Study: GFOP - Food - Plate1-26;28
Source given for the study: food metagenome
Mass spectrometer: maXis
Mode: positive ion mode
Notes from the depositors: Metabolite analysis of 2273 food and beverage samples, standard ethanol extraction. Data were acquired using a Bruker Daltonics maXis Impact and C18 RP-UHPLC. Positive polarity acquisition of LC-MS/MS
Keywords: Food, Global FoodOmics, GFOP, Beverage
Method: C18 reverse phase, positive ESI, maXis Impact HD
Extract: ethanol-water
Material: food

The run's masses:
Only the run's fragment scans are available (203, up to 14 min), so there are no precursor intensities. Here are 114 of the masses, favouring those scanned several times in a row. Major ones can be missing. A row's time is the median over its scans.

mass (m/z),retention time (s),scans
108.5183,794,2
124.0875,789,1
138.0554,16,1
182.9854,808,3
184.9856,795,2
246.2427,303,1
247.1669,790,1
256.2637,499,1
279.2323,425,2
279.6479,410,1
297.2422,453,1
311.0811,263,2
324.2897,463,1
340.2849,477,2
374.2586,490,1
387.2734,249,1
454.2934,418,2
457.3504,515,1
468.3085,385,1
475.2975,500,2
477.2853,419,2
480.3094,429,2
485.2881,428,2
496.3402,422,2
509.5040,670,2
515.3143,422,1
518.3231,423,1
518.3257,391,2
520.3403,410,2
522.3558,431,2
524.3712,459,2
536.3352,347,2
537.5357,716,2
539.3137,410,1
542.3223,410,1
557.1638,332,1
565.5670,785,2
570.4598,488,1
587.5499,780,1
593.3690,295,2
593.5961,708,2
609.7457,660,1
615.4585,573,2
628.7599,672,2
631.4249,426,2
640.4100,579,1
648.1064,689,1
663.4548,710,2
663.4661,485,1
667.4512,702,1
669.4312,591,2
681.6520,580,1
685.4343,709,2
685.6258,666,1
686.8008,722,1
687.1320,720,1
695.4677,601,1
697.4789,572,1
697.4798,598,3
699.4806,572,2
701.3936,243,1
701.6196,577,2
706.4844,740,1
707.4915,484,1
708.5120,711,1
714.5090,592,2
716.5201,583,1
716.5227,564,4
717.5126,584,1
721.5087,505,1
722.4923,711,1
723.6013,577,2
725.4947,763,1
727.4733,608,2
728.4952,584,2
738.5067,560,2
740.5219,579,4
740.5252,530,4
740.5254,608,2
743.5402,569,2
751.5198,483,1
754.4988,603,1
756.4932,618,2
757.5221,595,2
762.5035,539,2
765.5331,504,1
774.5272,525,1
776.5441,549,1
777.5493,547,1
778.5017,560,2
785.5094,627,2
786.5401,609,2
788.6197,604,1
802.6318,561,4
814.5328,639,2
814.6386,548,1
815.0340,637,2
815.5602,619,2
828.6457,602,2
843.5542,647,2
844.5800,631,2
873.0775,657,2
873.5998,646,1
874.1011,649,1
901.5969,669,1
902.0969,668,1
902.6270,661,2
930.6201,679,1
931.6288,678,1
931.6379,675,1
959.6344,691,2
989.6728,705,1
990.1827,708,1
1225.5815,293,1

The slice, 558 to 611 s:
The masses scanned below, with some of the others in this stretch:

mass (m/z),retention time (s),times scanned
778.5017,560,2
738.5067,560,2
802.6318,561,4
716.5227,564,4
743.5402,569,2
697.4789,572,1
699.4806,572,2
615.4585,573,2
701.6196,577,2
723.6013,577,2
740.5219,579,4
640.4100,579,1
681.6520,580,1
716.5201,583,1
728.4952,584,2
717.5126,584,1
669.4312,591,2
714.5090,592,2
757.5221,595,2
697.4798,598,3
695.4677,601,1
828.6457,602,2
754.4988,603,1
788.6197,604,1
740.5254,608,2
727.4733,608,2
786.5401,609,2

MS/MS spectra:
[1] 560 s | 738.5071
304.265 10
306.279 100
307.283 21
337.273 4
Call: Probably PE 34:2, C39H74NO8P, as [M+Na]+. This ion alone may not settle the call.
Annotated peaks:
- m/z 304.265 C20H34NO+
- m/z 337.273 C19H38NaO3+

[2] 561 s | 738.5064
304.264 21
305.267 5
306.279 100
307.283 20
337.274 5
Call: C39H74NNaO8P+; most likely C39H74NO8P as [M+Na]+. No structure assigned. Likely class: Glycerophospholipids. A better scan would help confirm this.
Annotated peaks:
- m/z 306.279 C18H37NNaO+

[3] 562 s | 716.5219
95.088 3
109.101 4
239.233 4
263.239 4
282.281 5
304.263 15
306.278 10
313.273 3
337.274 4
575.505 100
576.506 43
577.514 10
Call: Elutes with scan 1, and the two masses fit one molecule, C39H74NO8P, as [M+Na]+ there and [M+H]+ here. Level 3: PE 34:2 | C39H74NO8P | [M+H]+. Sum composition; the individual chains are not resolved.
Annotated peaks:
- m/z 263.239 C18H31O+
- m/z 282.281 C18H36NO+
- m/z 337.274 C21H37O3+
- m/z 575.505 C37H67O4+ (C2H8NO4P lost)

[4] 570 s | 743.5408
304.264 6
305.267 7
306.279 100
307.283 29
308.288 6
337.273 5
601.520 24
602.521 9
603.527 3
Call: Composition C41H77NO8P+; not identified further. The selected precursor is its M+1 isotope peak.

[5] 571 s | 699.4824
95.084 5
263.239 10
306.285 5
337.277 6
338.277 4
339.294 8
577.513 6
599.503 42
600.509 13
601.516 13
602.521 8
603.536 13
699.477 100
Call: Best ion formula, uncertain: C39H70O8P+. The selected precursor is its M+2 isotope peak.

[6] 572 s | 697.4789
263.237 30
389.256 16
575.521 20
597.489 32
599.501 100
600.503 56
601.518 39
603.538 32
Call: Composition C39H70O8P+; not identified further. A better scan would help confirm this.

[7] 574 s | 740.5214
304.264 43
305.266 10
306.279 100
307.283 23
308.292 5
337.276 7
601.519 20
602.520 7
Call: Composition C41H75NO8P+; not identified further.

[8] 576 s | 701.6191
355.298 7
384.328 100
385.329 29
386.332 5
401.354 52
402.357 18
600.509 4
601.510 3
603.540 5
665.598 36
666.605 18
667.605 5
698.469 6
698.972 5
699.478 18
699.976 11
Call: Best ion formula, uncertain: C44H81N2O4+. Likely class: Fatty Acyls.
Chance of each structure for C44H80N2O4 [M+H]+:
- CCCCCCC(O)CCCCCCCCCCC(=O)NCc1cccc(CNC(=O)CCCCCCCCCCC(O)CCCCCC)c1 0.28
- CCCCCCC(O)CCCCCCCCCCC(=O)NCc1ccc(CNC(=O)CCCCCCCCCCC(O)CCCCCC)cc1 0.17
- CCCCCCCC(O)CCCCCCCCCC(=O)NCc1cccc(CNC(=O)CCCCCCCCCC(O)CCCCCCC)c1 0.03
- none of these 0.52
Annotated peaks:
- m/z 355.298 C20H39N2O3+
- m/z 384.328 C26H42NO+
- m/z 401.354 C26H45N2O+
- m/z 665.598 C44H77N2O2+ (2 H2O lost)

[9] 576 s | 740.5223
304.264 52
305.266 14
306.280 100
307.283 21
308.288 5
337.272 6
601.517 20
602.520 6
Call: C41H75NO8P+; most likely C41H74NO8P as [M+H]+. No structure assigned. Likely class: Glycerophospholipids.
Annotated peaks:
- m/z 304.264 C20H34NO+
- m/z 306.280 C20H36NO+

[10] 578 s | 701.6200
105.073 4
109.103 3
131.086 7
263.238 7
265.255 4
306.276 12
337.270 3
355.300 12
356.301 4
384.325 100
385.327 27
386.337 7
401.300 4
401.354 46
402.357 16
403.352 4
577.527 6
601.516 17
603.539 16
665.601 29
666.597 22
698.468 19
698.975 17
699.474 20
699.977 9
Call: C44H81N2O4+; most likely C44H80N2O4 as [M+H]+. No structure assigned. A better scan would help confirm this.
Chance of each structure for C44H80N2O4 [M+H]+:
- CCCCCCC(O)CCCCCCCCCCC(=O)NCc1cccc(CNC(=O)CCCCCCCCCCC(O)CCCCCC)c1 0.10
- CCCCCCC(O)CCCCCCCCCCC(=O)NCc1ccc(CNC(=O)CCCCCCCCCCC(O)CCCCCC)cc1 0.05
- none of these 0.85
Annotated peaks:
- m/z 131.086 C10H11+
- m/z 263.238 C18H31O+
- m/z 355.300 C25H39O+
- m/z 401.354 C26H45N2O+
- m/z 603.539 C39H71O4+ (C5H10N2 lost)
- m/z 665.601 C44H77N2O2+ (2 H2O lost)

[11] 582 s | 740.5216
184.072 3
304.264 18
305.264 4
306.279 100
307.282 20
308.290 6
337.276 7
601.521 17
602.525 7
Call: Likely LNAPE 18:2/N-18:2, CCCCCC=CCC=CCCCCCCCC(=O)NCCOP(=O)(O)OCC(O)COC(=O)CCCCCCCC=CCC=CCCCCC or a close isomer (C41H74NO8P, [M+H]+). Likely class: Glycerophospholipids.
Annotated peaks:
- m/z 304.264 C20H34NO+
- m/z 306.279 C20H36NO+
- m/z 337.276 C21H37O3+
- m/z 601.521 C39H69O4+ (C2H6NO4P lost)

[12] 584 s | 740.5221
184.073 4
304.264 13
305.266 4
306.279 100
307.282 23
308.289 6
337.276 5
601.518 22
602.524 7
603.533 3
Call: Likely LNAPE 18:2/N-18:2, CCCCCC=CCC=CCCCCCCCC(=O)NCCOP(=O)(O)OCC(O)COC(=O)CCCCCCCC=CCC=CCCCCC or a close isomer (C41H74NO8P, [M+H]+). Likely class: Glycerophospholipids.
Annotated peaks:
- m/z 304.264 C20H34NO+
- m/z 306.279 C20H36NO+
- m/z 337.276 C21H37O3+

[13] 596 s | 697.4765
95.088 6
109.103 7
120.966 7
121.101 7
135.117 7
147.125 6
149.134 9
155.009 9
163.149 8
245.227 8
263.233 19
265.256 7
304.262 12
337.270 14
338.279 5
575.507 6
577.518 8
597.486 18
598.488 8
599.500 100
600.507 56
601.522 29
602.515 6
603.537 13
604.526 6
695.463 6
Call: Best ion formula, uncertain: C39H70O8P+. A better scan would help confirm this.

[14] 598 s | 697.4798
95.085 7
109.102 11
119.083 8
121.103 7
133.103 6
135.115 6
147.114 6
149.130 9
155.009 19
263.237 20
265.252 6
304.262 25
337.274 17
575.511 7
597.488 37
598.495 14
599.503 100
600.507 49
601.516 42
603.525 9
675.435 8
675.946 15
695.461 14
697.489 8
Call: Composition C39H70O8P+; not identified further. A better scan would help confirm this.

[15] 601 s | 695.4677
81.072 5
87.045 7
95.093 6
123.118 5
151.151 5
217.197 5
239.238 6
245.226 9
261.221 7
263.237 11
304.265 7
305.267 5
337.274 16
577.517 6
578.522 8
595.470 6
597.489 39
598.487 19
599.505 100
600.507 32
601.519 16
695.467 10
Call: Best ion formula, uncertain: C39H68O8P+. A better scan would help confirm this.
Annotated peaks:
- m/z 87.045 C4H7O2+
- m/z 123.118 C9H15+
- m/z 217.197 C16H25+
- m/z 239.238 C16H31O+
- m/z 337.274 C21H37O3+
- m/z 597.489 C39H65O4+ (H3PO4 lost)
- m/z 599.505 C39H67O4+ (HO4P lost)
- m/z 695.467 C39H68O8P+ (precursor)

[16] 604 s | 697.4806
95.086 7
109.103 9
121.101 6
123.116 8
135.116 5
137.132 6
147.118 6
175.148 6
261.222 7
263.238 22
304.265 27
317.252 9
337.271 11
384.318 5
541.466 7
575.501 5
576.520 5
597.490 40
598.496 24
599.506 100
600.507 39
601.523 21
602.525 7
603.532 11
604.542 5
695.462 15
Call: Tentatively the lipid PA 36:4 (C39H69O8P, [M+H]+).
Annotated peaks:
- m/z 95.086 C7H11+
- m/z 121.101 C9H13+
- m/z 147.118 C11H15+
- m/z 261.222 C18H29O+
- m/z 263.238 C18H31O+
- m/z 541.466 C36H61O3+ (C3H9O5P lost)
- m/z 597.490 C39H65O4+
- m/z 598.496 C39H66O4+•
- m/z 599.506 C39H67O4+ (H3PO4 lost)
- m/z 601.523 C39H69O4+ (HO4P lost)

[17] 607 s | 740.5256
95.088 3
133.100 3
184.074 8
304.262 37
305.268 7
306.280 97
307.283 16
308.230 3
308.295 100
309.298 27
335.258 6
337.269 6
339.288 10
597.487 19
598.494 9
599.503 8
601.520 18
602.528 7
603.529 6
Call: Composition C41H75NO8P+; not identified further. Likely class: Glycerophospholipids. A better scan would help confirm this.
Annotated peaks:
- m/z 184.074 C5H15NO4P+
- m/z 306.280 C20H36NO+
- m/z 335.258 C21H35O3+
- m/z 597.487 C32H70O7P+ (C9H5NO lost)
- m/z 601.520 C39H69O4+ (C2H6NO4P lost)

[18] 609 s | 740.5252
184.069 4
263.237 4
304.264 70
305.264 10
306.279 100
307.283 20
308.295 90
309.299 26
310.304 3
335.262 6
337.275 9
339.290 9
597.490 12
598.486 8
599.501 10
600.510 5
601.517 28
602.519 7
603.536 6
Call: [M+H]+ of C41H74NO8P; a weak lead is CCC=CCC=CCC=CCCCCCCCC(=O)OCC(O)COP(=O)(O)OCCNC(=O)CCCCCCCC=CCCCCCCCC or something close to it. Likely class: Glycerophospholipids.
Chance of each structure for C41H74NO8P [M+H]+:
- CCC=CCC=CCC=CCCCCCCCC(=O)OCC(O)COP(=O)(O)OCCNC(=O)CCCCCCCC=CCCCCCCCC 0.40
- none of these 0.60
Annotated peaks:
- m/z 304.264 C20H34NO+
- m/z 306.279 C20H36NO+
- m/z 308.295 C20H38NO+
- m/z 337.275 C21H37O3+
- m/z 339.290 C21H39O3+
- m/z 603.536 C39H71O4+ (C2H4NO4P lost)

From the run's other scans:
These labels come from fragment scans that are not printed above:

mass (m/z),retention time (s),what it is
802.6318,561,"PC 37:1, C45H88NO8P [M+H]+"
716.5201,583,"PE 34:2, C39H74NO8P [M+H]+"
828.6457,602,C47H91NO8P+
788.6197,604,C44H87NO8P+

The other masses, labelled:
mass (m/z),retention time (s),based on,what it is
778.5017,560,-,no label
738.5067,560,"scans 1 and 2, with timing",probably [M+Na]+ of the molecule that gives 716.5227 (PE 34:2)
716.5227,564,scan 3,"PE 34:2, C39H74NO8P [M+H]+"
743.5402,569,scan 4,perhaps an isotope peak of C41H77NO8P+
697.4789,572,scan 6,probably C39H70O8P+
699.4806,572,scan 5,perhaps an isotope peak of C39H70O8P+
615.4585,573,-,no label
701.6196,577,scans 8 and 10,probably C44H80N2O4 [M+H]+
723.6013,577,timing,probably [M+Na]+ of the molecule that gives 701.6196 (C44H80N2O4)
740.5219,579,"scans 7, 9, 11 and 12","likely LNAPE 18:2/N-18:2 or an isomer, C41H74NO8P [M+H]+"
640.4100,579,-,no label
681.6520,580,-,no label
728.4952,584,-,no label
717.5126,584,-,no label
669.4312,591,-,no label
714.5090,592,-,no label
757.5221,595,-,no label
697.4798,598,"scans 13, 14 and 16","tentatively PA 36:4, C39H69O8P [M+H]+"
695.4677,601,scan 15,tentatively C39H68O8P+
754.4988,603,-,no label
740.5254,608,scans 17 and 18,"tentatively CCC=CCC=CCC=CCCCCCCCC(=O)OCC(O)COP(=O)(O)OCCNC(=O)CCCCCCCC=CCCCCCCCC or an isomer, C41H74NO8P [M+H]+"
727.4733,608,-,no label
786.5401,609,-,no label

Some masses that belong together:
- At 564 s, 2 masses probably come from one molecule, PE 34:2 (C39H74NO8P): 716.5227 [M+H]+ and 738.5067 [M+Na]+.
- At 577 s, 2 masses probably come from one molecule, C44H80N2O4: 701.6196 [M+H]+ and 723.6013 [M+Na]+.